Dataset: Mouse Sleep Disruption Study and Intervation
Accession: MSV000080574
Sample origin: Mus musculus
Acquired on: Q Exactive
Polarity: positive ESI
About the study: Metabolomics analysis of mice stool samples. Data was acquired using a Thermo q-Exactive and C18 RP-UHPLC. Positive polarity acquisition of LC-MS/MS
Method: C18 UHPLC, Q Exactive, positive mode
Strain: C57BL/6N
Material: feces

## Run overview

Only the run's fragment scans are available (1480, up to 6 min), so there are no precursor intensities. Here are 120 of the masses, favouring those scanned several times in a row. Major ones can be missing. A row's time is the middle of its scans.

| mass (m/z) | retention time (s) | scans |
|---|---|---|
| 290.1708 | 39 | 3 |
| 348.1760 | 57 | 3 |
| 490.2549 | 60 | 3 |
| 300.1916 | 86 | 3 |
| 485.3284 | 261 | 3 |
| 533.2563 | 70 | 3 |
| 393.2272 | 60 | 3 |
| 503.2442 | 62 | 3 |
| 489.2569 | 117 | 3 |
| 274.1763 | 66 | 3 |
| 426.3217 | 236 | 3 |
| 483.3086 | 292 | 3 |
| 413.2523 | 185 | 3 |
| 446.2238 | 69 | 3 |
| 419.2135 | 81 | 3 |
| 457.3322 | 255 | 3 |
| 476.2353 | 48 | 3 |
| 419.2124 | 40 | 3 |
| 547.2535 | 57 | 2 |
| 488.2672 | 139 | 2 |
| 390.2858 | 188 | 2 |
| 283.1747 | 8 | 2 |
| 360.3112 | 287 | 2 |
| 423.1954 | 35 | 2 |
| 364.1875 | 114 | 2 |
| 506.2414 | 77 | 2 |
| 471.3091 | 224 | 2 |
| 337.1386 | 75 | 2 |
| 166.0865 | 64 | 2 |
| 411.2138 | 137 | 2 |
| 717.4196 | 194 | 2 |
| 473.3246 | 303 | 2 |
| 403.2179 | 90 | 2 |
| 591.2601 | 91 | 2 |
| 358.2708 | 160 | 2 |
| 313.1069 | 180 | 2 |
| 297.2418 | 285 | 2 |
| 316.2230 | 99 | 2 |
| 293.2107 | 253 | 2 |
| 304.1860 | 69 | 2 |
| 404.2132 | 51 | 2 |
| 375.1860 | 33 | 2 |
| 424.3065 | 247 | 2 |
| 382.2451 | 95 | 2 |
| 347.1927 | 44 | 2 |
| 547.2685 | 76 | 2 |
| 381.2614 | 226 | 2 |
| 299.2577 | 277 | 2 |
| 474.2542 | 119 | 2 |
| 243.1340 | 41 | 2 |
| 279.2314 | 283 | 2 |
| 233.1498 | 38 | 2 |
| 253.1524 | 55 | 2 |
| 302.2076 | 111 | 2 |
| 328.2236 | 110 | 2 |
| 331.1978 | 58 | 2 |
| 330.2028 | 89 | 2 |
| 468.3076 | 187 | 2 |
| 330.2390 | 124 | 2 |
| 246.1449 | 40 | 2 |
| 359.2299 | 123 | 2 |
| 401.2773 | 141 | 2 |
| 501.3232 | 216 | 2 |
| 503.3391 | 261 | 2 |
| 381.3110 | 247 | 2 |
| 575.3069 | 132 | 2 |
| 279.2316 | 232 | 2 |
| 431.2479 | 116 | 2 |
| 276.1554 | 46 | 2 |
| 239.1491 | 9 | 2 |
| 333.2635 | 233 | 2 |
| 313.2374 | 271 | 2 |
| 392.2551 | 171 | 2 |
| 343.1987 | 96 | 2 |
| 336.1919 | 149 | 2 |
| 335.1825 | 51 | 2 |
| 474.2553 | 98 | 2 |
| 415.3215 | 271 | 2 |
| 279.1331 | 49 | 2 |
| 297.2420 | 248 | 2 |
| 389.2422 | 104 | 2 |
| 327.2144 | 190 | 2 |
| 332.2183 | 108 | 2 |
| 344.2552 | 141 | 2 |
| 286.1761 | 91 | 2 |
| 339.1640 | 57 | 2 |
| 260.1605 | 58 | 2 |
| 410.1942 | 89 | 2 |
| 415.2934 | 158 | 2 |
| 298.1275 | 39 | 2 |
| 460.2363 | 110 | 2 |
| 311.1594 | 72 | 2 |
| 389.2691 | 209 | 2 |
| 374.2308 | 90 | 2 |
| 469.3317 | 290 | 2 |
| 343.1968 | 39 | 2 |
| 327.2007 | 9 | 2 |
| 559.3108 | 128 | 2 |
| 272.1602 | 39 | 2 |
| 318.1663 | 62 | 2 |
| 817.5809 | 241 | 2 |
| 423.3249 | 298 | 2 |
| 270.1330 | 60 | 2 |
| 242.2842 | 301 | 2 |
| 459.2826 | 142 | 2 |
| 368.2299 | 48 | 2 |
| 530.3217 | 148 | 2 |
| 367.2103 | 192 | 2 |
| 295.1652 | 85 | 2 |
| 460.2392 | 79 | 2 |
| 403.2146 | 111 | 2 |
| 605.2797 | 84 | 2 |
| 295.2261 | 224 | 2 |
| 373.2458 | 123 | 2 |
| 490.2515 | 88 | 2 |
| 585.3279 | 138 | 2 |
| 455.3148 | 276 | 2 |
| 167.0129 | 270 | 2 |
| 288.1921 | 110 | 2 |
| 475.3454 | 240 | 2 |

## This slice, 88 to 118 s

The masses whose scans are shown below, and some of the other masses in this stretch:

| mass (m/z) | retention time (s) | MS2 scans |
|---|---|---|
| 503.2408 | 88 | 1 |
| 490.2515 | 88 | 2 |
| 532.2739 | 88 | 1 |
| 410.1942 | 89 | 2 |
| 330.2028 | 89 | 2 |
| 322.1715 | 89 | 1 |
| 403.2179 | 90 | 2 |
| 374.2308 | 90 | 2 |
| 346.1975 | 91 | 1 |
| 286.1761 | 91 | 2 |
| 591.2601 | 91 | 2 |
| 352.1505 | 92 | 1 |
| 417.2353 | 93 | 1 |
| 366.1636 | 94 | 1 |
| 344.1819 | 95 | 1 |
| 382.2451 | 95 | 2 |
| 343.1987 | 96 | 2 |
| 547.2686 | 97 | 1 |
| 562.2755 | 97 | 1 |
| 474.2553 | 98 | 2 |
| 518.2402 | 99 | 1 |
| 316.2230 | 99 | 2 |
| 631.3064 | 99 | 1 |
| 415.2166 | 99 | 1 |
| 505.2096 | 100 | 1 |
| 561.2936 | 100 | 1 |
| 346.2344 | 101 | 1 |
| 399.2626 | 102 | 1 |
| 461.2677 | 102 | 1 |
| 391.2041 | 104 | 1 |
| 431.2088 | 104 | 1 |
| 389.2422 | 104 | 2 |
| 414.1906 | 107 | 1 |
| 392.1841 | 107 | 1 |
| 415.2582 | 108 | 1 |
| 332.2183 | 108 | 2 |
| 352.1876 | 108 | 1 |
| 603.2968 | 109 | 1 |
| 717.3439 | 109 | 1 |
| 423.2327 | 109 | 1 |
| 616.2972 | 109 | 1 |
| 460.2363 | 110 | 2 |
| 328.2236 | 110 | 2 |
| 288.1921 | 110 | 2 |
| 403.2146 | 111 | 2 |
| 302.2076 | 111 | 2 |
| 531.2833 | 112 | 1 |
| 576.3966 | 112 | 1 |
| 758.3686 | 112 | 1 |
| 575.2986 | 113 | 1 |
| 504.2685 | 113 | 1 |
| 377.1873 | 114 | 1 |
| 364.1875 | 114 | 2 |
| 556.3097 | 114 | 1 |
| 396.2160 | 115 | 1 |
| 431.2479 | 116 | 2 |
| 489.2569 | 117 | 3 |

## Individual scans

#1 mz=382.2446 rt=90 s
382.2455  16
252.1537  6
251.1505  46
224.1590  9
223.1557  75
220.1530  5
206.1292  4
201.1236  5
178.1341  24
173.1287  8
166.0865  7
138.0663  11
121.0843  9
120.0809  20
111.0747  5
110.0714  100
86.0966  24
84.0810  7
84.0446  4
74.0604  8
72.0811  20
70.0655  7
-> C18H32N5O4+; most likely C18H31N5O4 as [M+H]+. No structure assigned. Class: Polypeptides.
Candidates for C18H31N5O4 [M+H]+, with the chance of each:
- 0.16 CC(C)CC(NC(=O)C(CC(C)C)NC(=O)C(N)Cc1cnc[nH]1)C(=O)O
- 0.08 CCC(C)C(NC(=O)C(CC(C)C)NC(=O)C(N)Cc1cnc[nH]1)C(=O)O
- 0.08 CCC(C)C(NC(=O)C(NC(=O)C(N)Cc1cnc[nH]1)C(C)CC)C(=O)O
- 0.06 CCC(C)C(NC(=O)C(N)Cc1cnc[nH]1)C(=O)NC(CC(C)C)C(=O)O
- 0.62 not listed
Peaks:
- 382.2455 = precursor
- 251.1505 = C12H19N4O2+
- 223.1557 = C11H19N4O+
- 206.1292 = C11H16N3O+
- 201.1236 = C9H17N2O3+
- 178.1341 = C10H16N3+
- 173.1287 = C8H17N2O2+
- 166.0865 = C9H12NO2+
- 138.0663 = C6H8N3O+
- 110.0714 = C5H8N3+
- 86.0966 = C5H12N+
- 84.0810 = C5H10N+
- 84.0446 = C4H6NO+
- 74.0604 = C3H8NO+
- 72.0811 = C4H10N+
- 70.0655 = C4H8N+

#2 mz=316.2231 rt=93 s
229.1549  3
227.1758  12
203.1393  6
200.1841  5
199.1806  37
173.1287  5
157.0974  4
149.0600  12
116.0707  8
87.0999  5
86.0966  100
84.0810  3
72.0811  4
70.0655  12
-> C15H30N3O4+; most likely C15H29N3O4 as [M+H]+. No structure assigned. A better scan would help confirm this.
Peaks:
- 227.1758 = C12H23N2O2+ (C3H7NO2 lost)
- 203.1393 = C9H19N2O3+
- 199.1806 = C11H23N2O+
- 173.1287 = C8H17N2O2+
- 149.0600 = C9H9O2+
- 116.0707 = C5H10NO2+
- 86.0966 = C5H12N+
- 72.0811 = C4H10N+
- 70.0655 = C4H8N+

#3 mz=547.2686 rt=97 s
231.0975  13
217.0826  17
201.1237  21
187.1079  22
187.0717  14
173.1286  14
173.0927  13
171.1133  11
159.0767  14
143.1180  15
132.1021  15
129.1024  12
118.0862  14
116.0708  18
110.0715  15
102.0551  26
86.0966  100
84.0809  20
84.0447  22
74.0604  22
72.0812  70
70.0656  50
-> Fragments with one fitting formula: 118.0862 C5H12NO2+, 116.0708 C5H10NO2+, 102.0551 C4H8NO2+, 86.0966 C5H12N+, 84.0809 C5H10N+, 84.0447 C4H6NO+, 74.0604 C3H8NO+, 72.0812 C4H10N+, 70.0656 C4H8N+. Commonly read as 86.0966 (leucine or isoleucine immonium), 84.0809 (lysine or pipecolate immonium), 84.0447 (glutamate or glutamine fragment), though other structures fit. No formula scored well. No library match.

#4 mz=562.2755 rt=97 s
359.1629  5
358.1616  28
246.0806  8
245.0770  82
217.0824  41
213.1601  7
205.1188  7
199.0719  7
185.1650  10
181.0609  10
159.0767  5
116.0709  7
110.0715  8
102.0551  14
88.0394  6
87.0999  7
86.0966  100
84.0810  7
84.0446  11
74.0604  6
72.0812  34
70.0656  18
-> Ion formula probably C23H40N5O11+. A better scan would help confirm this.
Peaks:
- 358.1616 = C15H24N3O7+
- 245.0770 = C9H13N2O6+
- 217.0824 = C8H13N2O5+
- 213.1601 = C11H21N2O2+
- 205.1188 = C8H17N2O4+
- 199.0719 = C8H11N2O4+
- 185.1650 = C10H21N2O+
- 181.0609 = C8H9N2O3+
- 159.0767 = C6H11N2O3+
- 116.0709 = C5H10NO2+
- 110.0715 = C5H8N3+
- 102.0551 = C4H8NO2+
- 88.0394 = C3H6NO2+
- 86.0966 = C5H12N+
- 84.0810 = C5H10N+
- 84.0446 = C4H6NO+
- 74.0604 = C3H8NO+
- 72.0812 = C4H10N+
- 70.0656 = C4H8N+

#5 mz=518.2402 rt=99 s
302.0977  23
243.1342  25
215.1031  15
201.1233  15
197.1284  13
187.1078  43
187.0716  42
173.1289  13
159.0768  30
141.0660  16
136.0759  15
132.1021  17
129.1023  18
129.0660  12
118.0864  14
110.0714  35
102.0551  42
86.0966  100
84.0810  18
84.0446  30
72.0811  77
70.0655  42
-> Fragments with one fitting formula: 118.0864 C5H12NO2+, 102.0551 C4H8NO2+, 86.0966 C5H12N+, 84.0810 C5H10N+, 84.0446 C4H6NO+, 72.0811 C4H10N+, 70.0655 C4H8N+. Commonly read as 86.0966 (leucine or isoleucine immonium), 84.0810 (lysine or pipecolate immonium), 84.0446 (glutamate or glutamine fragment), though other structures fit. No formula scored well. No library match.

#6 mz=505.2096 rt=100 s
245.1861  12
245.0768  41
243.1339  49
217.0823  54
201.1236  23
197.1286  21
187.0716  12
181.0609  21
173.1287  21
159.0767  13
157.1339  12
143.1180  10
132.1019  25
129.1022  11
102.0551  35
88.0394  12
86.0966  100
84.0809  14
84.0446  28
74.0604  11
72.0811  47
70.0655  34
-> Fragments with one fitting formula: 102.0551 C4H8NO2+, 88.0394 C3H6NO2+, 86.0966 C5H12N+, 84.0809 C5H10N+, 84.0446 C4H6NO+, 74.0604 C3H8NO+, 72.0811 C4H10N+, 70.0655 C4H8N+. Commonly read as 86.0966 (leucine or isoleucine immonium), 84.0446 (glutamate or glutamine fragment), 70.0655 (proline immonium), though other structures fit. No formula scored well. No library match.

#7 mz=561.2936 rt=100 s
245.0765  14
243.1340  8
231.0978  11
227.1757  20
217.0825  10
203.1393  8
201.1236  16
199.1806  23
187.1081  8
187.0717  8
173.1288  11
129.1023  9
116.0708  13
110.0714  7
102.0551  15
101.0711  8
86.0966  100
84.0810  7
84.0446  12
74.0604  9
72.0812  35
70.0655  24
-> Ion formula probably C28H41N4O8+. This ion alone may not settle the call.
Peaks:
- 245.0765 = C9H13N2O6+
- 243.1340 = C11H19N2O4+
- 231.0978 = C9H15N2O5+
- 227.1757 = C12H23N2O2+
- 217.0825 = C8H13N2O5+
- 203.1393 = C9H19N2O3+
- 201.1236 = C9H17N2O3+
- 199.1806 = C11H23N2O+
- 187.1081 = C8H15N2O3+
- 187.0717 = C7H11N2O4+
- 173.1288 = C8H17N2O2+
- 129.1023 = C6H13N2O+
- 116.0708 = C5H10NO2+
- 110.0714 = C5H8N3+
- 102.0551 = C4H8NO2+
- 101.0711 = C4H9N2O+
- 86.0966 = C5H12N+
- 84.0810 = C5H10N+
- 84.0446 = C4H6NO+
- 74.0604 = C3H8NO+
- 72.0812 = C4H10N+
- 70.0655 = C4H8N+

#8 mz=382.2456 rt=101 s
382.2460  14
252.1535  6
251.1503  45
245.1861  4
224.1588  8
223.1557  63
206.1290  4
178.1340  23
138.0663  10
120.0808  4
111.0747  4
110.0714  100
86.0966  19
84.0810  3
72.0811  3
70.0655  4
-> C18H32N5O4+; most likely C18H31N5O4 as [M+H]+. No structure assigned. Class: Polypeptides.
Candidates for C18H31N5O4 [M+H]+, with the chance of each:
- 0.16 CC(C)CC(NC(=O)C(CC(C)C)NC(=O)C(N)Cc1cnc[nH]1)C(=O)O
- 0.08 CCC(C)C(NC(=O)C(CC(C)C)NC(=O)C(N)Cc1cnc[nH]1)C(=O)O
- 0.08 CCC(C)C(NC(=O)C(NC(=O)C(N)Cc1cnc[nH]1)C(C)CC)C(=O)O
- 0.06 CCC(C)C(NC(=O)C(N)Cc1cnc[nH]1)C(=O)NC(CC(C)C)C(=O)O
- 0.62 not listed
Peaks:
- 382.2460 = precursor
- 251.1503 = C12H19N4O2+
- 223.1557 = C11H19N4O+
- 206.1290 = C11H16N3O+
- 178.1340 = C10H16N3+
- 138.0663 = C6H8N3O+
- 110.0714 = C5H8N3+
- 86.0966 = C5H12N+
- 70.0655 = C4H8N+

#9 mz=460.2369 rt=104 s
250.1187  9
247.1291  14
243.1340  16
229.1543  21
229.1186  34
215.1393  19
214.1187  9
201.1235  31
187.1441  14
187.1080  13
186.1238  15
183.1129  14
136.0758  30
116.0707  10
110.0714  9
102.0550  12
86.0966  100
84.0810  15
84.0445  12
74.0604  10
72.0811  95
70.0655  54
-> Ion formula probably C19H34N5O8+. A better scan would help confirm this.
Peaks:
- 250.1187 = C12H16N3O3+
- 247.1291 = C10H19N2O5+
- 243.1340 = C11H19N2O4+
- 229.1543 = C11H21N2O3+
- 229.1186 = C10H17N2O4+
- 215.1393 = C10H19N2O3+
- 214.1187 = C9H16N3O3+
- 201.1235 = C9H17N2O3+
- 187.1441 = C9H19N2O2+
- 187.1080 = C8H15N2O3+
- 186.1238 = C8H16N3O2+
- 183.1129 = C9H15N2O2+
- 136.0758 = C8H10NO+
- 116.0707 = C5H10NO2+
- 110.0714 = C5H8N3+
- 102.0550 = C4H8NO2+
- 86.0966 = C5H12N+
- 84.0810 = C5H10N+
- 84.0445 = C4H6NO+
- 74.0604 = C3H8NO+
- 72.0811 = C4H10N+
- 70.0655 = C4H8N+

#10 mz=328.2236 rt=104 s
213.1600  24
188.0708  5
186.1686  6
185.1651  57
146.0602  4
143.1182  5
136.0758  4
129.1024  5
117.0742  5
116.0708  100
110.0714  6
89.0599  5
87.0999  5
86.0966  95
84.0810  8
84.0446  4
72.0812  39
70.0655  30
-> C16H30N3O4+; most likely C16H29N3O4 as [M+H]+. No structure assigned. Class: Carboxylic acids and derivatives.
Candidates for C16H29N3O4 [M+H]+, with the chance of each:
- 0.10 Ile-Val-Pro, CCC(C)C(N)C(=O)NC(C(=O)N1CCCC1C(=O)O)C(C)C
- 0.08 Val-Ile-Pro, CCC(C)C(NC(=O)C(N)C(C)C)C(=O)N1CCCC1C(=O)O
- 0.06 Leu-Val-Pro, CC(C)CC(N)C(=O)NC(C(=O)N1CCCC1C(=O)O)C(C)C
- 0.04 Val-Leu-Pro, CC(C)CC(NC(=O)C(N)C(C)C)C(=O)N1CCCC1C(=O)O
- 0.72 not listed
Peaks:
- 213.1600 = C11H21N2O2+
- 185.1651 = C10H21N2O+
- 143.1182 = C7H15N2O+
- 129.1024 = C6H13N2O+
- 116.0708 = C5H10NO2+
- 110.0714 = C5H8N3+
- 86.0966 = C5H12N+
- 84.0810 = C5H10N+
- 72.0812 = C4H10N+
- 70.0655 = C4H8N+

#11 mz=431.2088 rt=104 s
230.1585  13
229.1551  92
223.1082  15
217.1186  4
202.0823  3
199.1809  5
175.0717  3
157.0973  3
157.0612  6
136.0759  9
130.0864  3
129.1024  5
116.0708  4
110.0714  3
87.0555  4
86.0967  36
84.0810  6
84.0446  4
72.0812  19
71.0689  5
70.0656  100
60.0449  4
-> Fragments with one fitting formula: 86.0967 C5H12N+, 84.0810 C5H10N+, 72.0812 C4H10N+, 70.0656 C4H8N+. Commonly read as 86.0967 (leucine or isoleucine immonium), 70.0656 (proline immonium), though other structures fit. No formula scored well. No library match.

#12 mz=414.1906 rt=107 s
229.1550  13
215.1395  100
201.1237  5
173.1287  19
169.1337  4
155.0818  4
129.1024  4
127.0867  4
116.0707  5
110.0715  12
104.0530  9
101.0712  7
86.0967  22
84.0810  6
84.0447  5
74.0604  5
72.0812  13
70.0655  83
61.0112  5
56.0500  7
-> Fragments with one fitting formula: 116.0707 C5H10NO2+, 101.0712 C4H9N2O+, 86.0967 C5H12N+, 84.0810 C5H10N+, 84.0447 C4H6NO+, 72.0812 C4H10N+, 70.0655 C4H8N+, 56.0500 C3H6N+. Commonly read as 86.0967 (leucine or isoleucine immonium), 70.0655 (proline immonium), though other structures fit. No formula scored well. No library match.

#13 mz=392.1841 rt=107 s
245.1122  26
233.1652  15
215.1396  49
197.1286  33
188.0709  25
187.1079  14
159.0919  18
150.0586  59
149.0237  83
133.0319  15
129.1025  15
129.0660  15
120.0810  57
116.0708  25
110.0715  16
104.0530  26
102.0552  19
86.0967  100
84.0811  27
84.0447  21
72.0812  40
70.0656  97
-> [M+H]+ of C16H29N3O6S; a weak lead is Glu-Leu-Met, CSCCC(NC(=O)C(CC(C)C)NC(=O)C(N)CCC(=O)O)C(=O)O or something close to it. Class: Polypeptides.
Candidates for C16H29N3O6S [M+H]+, with the chance of each:
- 0.41 Glu-Leu-Met, CSCCC(NC(=O)C(CC(C)C)NC(=O)C(N)CCC(=O)O)C(=O)O
- 0.59 not listed
Peaks:
- 233.1652 = C14H21N2O+
- 215.1396 = C10H19N2O3+
- 197.1286 = C10H17N2O2+
- 188.0709 = C11H10NO2+
- 187.1079 = C8H15N2O3+
- 159.0919 = C10H11N2+
- 150.0586 = C5H12NO2S+
- 149.0237 = C8H5O3+
- 133.0319 = C5H9O2S+
- 129.1025 = C6H13N2O+
- 129.0660 = C5H9N2O2+
- 116.0708 = C5H10NO2+
- 110.0715 = C5H8N3+
- 104.0530 = C4H10NS+
- 102.0552 = C4H8NO2+
- 86.0967 = C5H12N+
- 84.0811 = C5H10N+
- 84.0447 = C4H6NO+
- 72.0812 = C4H10N+
- 70.0656 = C4H8N+

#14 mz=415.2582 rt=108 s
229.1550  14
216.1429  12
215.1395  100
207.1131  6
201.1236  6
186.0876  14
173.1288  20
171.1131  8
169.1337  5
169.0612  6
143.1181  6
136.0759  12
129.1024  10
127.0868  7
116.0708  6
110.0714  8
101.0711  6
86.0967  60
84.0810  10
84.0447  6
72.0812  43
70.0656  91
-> C19H35N4O6+; most likely C19H34N4O6 as [M+H]+. No structure assigned. A better scan would help confirm this.
Peaks:
- 229.1550 = C11H21N2O3+
- 215.1395 = C10H19N2O3+
- 207.1131 = C11H15N2O2+
- 201.1236 = C9H17N2O3+
- 186.0876 = C7H12N3O3+
- 173.1288 = C8H17N2O2+
- 171.1131 = C8H15N2O2+
- 169.1337 = C9H17N2O+
- 169.0612 = C7H9N2O3+
- 143.1181 = C7H15N2O+
- 136.0759 = C8H10NO+
- 129.1024 = C6H13N2O+
- 127.0868 = C6H11N2O+
- 116.0708 = C5H10NO2+
- 110.0714 = C5H8N3+
- 101.0711 = C4H9N2O+
- 86.0967 = C5H12N+
- 84.0810 = C5H10N+
- 84.0447 = C4H6NO+
- 72.0812 = C4H10N+
- 70.0656 = C4H8N+

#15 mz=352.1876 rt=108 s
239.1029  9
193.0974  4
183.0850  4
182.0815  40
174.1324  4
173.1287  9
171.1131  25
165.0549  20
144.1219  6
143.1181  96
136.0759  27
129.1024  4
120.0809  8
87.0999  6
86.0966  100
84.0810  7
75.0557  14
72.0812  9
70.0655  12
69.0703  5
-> C17H26N3O5+; most likely C17H25N3O5 as [M+H]+. No structure assigned.
Candidates for C17H25N3O5 [M+H]+, with the chance of each:
- 0.07 Gly-Leu-Tyr, CC(C)CC(NC(=O)CN)C(=O)NC(Cc1ccc(O)cc1)C(=O)O
- 0.06 Gly-Ile-Tyr, CCC(C)C(NC(=O)CN)C(=O)NC(Cc1ccc(O)cc1)C(=O)O
- 0.06 Ile-Gly-Tyr, CCC(C)C(N)C(=O)NCC(=O)NC(Cc1ccc(O)cc1)C(=O)O
- 0.05 Leu-Gly-Tyr, CC(C)CC(N)C(=O)NCC(=O)NC(Cc1ccc(O)cc1)C(=O)O
- 0.76 not listed
Peaks:
- 239.1029 = C11H15N2O4+
- 182.0815 = C9H12NO3+
- 173.1287 = C8H17N2O2+
- 171.1131 = C8H15N2O2+
- 165.0549 = C9H9O3+
- 143.1181 = C7H15N2O+
- 136.0759 = C8H10NO+
- 86.0966 = C5H12N+
- 84.0810 = C5H10N+
- 75.0557 = C2H7N2O+
- 72.0812 = C4H10N+
- 70.0655 = C4H8N+
- 69.0703 = C5H9+

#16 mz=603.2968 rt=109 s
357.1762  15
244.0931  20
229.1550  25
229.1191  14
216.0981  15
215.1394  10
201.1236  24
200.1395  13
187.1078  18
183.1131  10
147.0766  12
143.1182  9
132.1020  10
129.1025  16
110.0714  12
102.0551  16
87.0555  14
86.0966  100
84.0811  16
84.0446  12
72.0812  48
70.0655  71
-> Fragments with one fitting formula: 102.0551 C4H8NO2+, 87.0555 C3H7N2O+, 86.0966 C5H12N+, 84.0811 C5H10N+, 84.0446 C4H6NO+, 72.0812 C4H10N+, 70.0655 C4H8N+. Commonly read as 86.0966 (leucine or isoleucine immonium), 84.0811 (lysine or pipecolate immonium), 70.0655 (proline immonium), though other structures fit. No formula scored well. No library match.

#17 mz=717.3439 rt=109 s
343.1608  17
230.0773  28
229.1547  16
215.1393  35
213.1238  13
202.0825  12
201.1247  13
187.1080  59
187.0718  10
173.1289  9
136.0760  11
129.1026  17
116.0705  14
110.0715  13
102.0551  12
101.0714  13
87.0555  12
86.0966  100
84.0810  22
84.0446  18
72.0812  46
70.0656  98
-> Fragments with one fitting formula: 116.0705 C5H10NO2+, 102.0551 C4H8NO2+, 101.0714 C4H9N2O+, 87.0555 C3H7N2O+, 86.0966 C5H12N+, 84.0810 C5H10N+, 84.0446 C4H6NO+, 72.0812 C4H10N+, 70.0656 C4H8N+. Commonly read as 84.0810 (lysine or pipecolate immonium), 84.0446 (glutamate or glutamine fragment), 70.0656 (proline immonium), though other structures fit. No formula scored well. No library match.

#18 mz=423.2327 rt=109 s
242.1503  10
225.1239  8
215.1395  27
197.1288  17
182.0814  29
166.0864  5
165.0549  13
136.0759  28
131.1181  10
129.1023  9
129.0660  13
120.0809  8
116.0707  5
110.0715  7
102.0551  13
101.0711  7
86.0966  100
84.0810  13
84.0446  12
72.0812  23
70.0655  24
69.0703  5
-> Fragments with one fitting formula: 116.0707 C5H10NO2+, 102.0551 C4H8NO2+, 101.0711 C4H9N2O+, 86.0966 C5H12N+, 84.0810 C5H10N+, 84.0446 C4H6NO+, 72.0812 C4H10N+, 70.0655 C4H8N+. Commonly read as 86.0966 (leucine or isoleucine immonium), 70.0655 (proline immonium), though other structures fit. Ranked ion formulas (unconfirmed): C18H35N2O9+, score 0.09. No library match.

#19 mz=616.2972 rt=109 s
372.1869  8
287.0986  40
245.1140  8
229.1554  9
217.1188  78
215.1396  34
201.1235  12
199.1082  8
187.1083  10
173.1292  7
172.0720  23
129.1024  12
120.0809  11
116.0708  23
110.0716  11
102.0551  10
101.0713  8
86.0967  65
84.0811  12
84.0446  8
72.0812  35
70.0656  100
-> Ion formula probably C25H42N7O11+. A better scan would help confirm this.
Peaks:
- 229.1554 = C11H21N2O3+
- 215.1396 = C10H19N2O3+
- 201.1235 = C9H17N2O3+
- 199.1082 = C9H15N2O3+
- 187.1083 = C8H15N2O3+
- 173.1292 = C8H17N2O2+
- 172.0720 = C6H10N3O3+
- 129.1024 = C6H13N2O+
- 116.0708 = C5H10NO2+
- 110.0716 = C5H8N3+
- 102.0551 = C4H8NO2+
- 101.0713 = C4H9N2O+
- 86.0967 = C5H12N+
- 84.0811 = C5H10N+
- 84.0446 = C4H6NO+
- 72.0812 = C4H10N+
- 70.0656 = C4H8N+

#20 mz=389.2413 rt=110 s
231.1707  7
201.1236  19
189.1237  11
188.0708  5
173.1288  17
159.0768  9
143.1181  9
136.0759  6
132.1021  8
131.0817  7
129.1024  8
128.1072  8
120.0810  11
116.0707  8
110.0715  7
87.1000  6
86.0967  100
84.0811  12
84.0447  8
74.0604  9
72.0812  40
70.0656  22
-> C17H33N4O6+; most likely C17H32N4O6 as [M+H]+. No structure assigned. A better scan would help confirm this.
Peaks:
- 231.1707 = C11H23N2O3+
- 201.1236 = C9H17N2O3+
- 189.1237 = C8H17N2O3+
- 188.0708 = C11H10NO2+
- 173.1288 = C8H17N2O2+
- 159.0768 = C6H11N2O3+
- 143.1181 = C7H15N2O+
- 136.0759 = C8H10NO+
- 132.1021 = C6H14NO2+
- 131.0817 = C5H11N2O2+
- 129.1024 = C6H13N2O+
- 128.1072 = C7H14NO+
- 116.0707 = C5H10NO2+
- 110.0715 = C5H8N3+
- 86.0967 = C5H12N+
- 84.0811 = C5H10N+
- 84.0447 = C4H6NO+
- 74.0604 = C3H8NO+
- 72.0812 = C4H10N+
- 70.0656 = C4H8N+

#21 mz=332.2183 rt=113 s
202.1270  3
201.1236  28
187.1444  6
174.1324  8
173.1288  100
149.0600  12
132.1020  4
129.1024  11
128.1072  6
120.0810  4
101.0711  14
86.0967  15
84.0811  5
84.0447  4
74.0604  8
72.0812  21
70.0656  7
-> C15H30N3O5+; most likely C15H29N3O5 as [M+H]+. No structure assigned.
Candidates for C15H29N3O5 [M+H]+, with the chance of each:
- 0.20 Thr-Val-Leu, CC(C)CC(NC(=O)C(NC(=O)C(N)C(C)O)C(C)C)C(=O)O
- 0.14 Thr-Val-Ile, CCC(C)C(NC(=O)C(NC(=O)C(N)C(C)O)C(C)C)C(=O)O
- 0.66 not listed
Peaks:
- 201.1236 = C9H17N2O3+
- 187.1444 = C9H19N2O2+
- 173.1288 = C8H17N2O2+
- 149.0600 = C9H9O2+
- 129.1024 = C6H13N2O+
- 128.1072 = C7H14NO+
- 101.0711 = C4H9N2O+
- 86.0967 = C5H12N+
- 84.0811 = C5H10N+
- 84.0447 = C4H6NO+
- 74.0604 = C3H8NO+
- 72.0812 = C4H10N+
- 70.0656 = C4H8N+

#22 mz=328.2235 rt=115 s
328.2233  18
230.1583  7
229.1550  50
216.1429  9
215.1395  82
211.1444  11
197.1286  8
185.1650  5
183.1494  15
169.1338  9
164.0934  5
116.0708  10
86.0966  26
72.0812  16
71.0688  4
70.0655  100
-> [M+H]+ of C16H29N3O4; a weak lead is CCC(C)C(NC(=O)C1CCCN1C(=O)C(N)C(C)C)C(=O)O or something close to it.
Candidates for C16H29N3O4 [M+H]+, with the chance of each:
- 0.32 CCC(C)C(NC(=O)C1CCCN1C(=O)C(N)C(C)C)C(=O)O
- 0.21 Diprotin B, CC(C)CC(NC(=O)C1CCCN1C(=O)C(N)C(C)C)C(=O)O
- 0.04 Ile-Pro-Val, CCC(C)C(N)C(=O)N1CCCC1C(=O)NC(C(=O)O)C(C)C
- 0.43 not listed
Peaks:
- 328.2233 = precursor
- 229.1550 = C11H21N2O3+ (C5H9NO lost)
- 215.1395 = C10H19N2O3+
- 211.1444 = C11H19N2O2+
- 197.1286 = C10H17N2O2+
- 185.1650 = C10H21N2O+
- 183.1494 = C10H19N2O+
- 169.1338 = C9H17N2O+
- 116.0708 = C5H10NO2+
- 86.0966 = C5H12N+
- 72.0812 = C4H10N+
- 70.0655 = C4H8N+

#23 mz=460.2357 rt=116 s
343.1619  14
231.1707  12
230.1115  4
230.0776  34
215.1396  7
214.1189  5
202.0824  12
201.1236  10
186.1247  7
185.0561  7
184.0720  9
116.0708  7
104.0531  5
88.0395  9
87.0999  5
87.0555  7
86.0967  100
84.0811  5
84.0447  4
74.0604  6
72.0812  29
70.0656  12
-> Fragments with one fitting formula: 116.0708 C5H10NO2+, 88.0395 C3H6NO2+, 87.0555 C3H7N2O+, 86.0967 C5H12N+, 74.0604 C3H8NO+, 72.0812 C4H10N+, 70.0656 C4H8N+. No formula scored well. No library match.

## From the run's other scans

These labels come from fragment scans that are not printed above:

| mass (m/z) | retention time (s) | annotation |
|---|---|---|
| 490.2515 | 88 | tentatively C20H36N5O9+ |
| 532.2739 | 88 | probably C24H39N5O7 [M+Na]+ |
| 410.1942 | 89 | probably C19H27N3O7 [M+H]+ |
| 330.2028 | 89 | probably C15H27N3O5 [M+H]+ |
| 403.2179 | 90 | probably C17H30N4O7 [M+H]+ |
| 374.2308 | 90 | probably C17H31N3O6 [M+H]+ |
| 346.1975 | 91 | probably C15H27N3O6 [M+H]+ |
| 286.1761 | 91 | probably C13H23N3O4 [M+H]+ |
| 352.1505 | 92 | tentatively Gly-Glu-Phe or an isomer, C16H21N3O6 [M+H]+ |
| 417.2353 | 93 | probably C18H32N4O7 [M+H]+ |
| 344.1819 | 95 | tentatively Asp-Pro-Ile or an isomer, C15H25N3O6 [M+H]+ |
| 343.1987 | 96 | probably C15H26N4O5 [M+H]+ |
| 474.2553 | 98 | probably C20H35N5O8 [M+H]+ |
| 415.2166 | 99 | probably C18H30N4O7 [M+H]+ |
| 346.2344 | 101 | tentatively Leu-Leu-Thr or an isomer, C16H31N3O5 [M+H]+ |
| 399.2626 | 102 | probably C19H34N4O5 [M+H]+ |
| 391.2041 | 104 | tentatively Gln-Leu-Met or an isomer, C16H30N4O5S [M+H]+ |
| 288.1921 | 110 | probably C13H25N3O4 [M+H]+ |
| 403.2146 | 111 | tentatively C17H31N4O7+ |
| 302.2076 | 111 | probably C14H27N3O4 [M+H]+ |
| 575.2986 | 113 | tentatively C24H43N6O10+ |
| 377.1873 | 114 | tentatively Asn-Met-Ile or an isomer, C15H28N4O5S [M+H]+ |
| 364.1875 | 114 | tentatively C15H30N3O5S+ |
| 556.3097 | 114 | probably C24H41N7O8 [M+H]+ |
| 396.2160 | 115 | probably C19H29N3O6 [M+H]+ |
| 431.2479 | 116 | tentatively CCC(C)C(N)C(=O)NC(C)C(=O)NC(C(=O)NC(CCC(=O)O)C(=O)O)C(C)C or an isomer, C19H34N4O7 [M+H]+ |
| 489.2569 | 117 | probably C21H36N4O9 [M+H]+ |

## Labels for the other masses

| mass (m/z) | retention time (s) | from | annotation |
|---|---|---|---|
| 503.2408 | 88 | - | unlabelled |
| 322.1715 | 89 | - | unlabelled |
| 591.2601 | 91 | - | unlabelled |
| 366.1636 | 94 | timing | probably [M+Na]+ of the molecule that gives 344.1819 (tentatively Asp-Pro-Ile or an isomer) |
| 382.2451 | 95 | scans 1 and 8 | probably C18H31N5O4 [M+H]+ |
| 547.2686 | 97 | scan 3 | unlabelled |
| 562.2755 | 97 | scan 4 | tentatively C23H40N5O11+ |
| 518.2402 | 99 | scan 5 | unlabelled |
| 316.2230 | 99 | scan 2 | probably C15H29N3O4 [M+H]+ |
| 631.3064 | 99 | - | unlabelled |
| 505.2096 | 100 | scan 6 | unlabelled |
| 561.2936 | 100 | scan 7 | tentatively C28H41N4O8+ |
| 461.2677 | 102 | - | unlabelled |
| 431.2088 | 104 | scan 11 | unlabelled |
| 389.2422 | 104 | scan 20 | probably C17H32N4O6 [M+H]+ |
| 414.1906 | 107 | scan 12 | unlabelled |
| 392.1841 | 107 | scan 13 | tentatively Glu-Leu-Met or an isomer, C16H29N3O6S [M+H]+ |
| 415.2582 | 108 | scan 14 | probably C19H34N4O6 [M+H]+ |
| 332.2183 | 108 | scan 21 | probably C15H29N3O5 [M+H]+ |
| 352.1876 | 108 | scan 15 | probably C17H25N3O5 [M+H]+ |
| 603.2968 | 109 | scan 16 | unlabelled |
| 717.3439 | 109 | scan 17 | unlabelled |
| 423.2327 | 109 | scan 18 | unlabelled |
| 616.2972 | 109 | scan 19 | tentatively C25H42N7O11+ |
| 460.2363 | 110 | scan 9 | tentatively C19H34N5O8+ |
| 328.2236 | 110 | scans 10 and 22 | tentatively CCC(C)C(NC(=O)C1CCCN1C(=O)C(N)C(C)C)C(=O)O or an isomer, C16H29N3O4 [M+H]+ |
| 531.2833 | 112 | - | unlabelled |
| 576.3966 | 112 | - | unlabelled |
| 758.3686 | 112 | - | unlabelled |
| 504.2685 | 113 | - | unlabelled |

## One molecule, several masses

- At 95 s, 2 masses probably come from one molecule, tentatively Asp-Pro-Ile or an isomer (C15H25N3O6): 344.1819 [M+H]+ and 366.1636 [M+Na]+.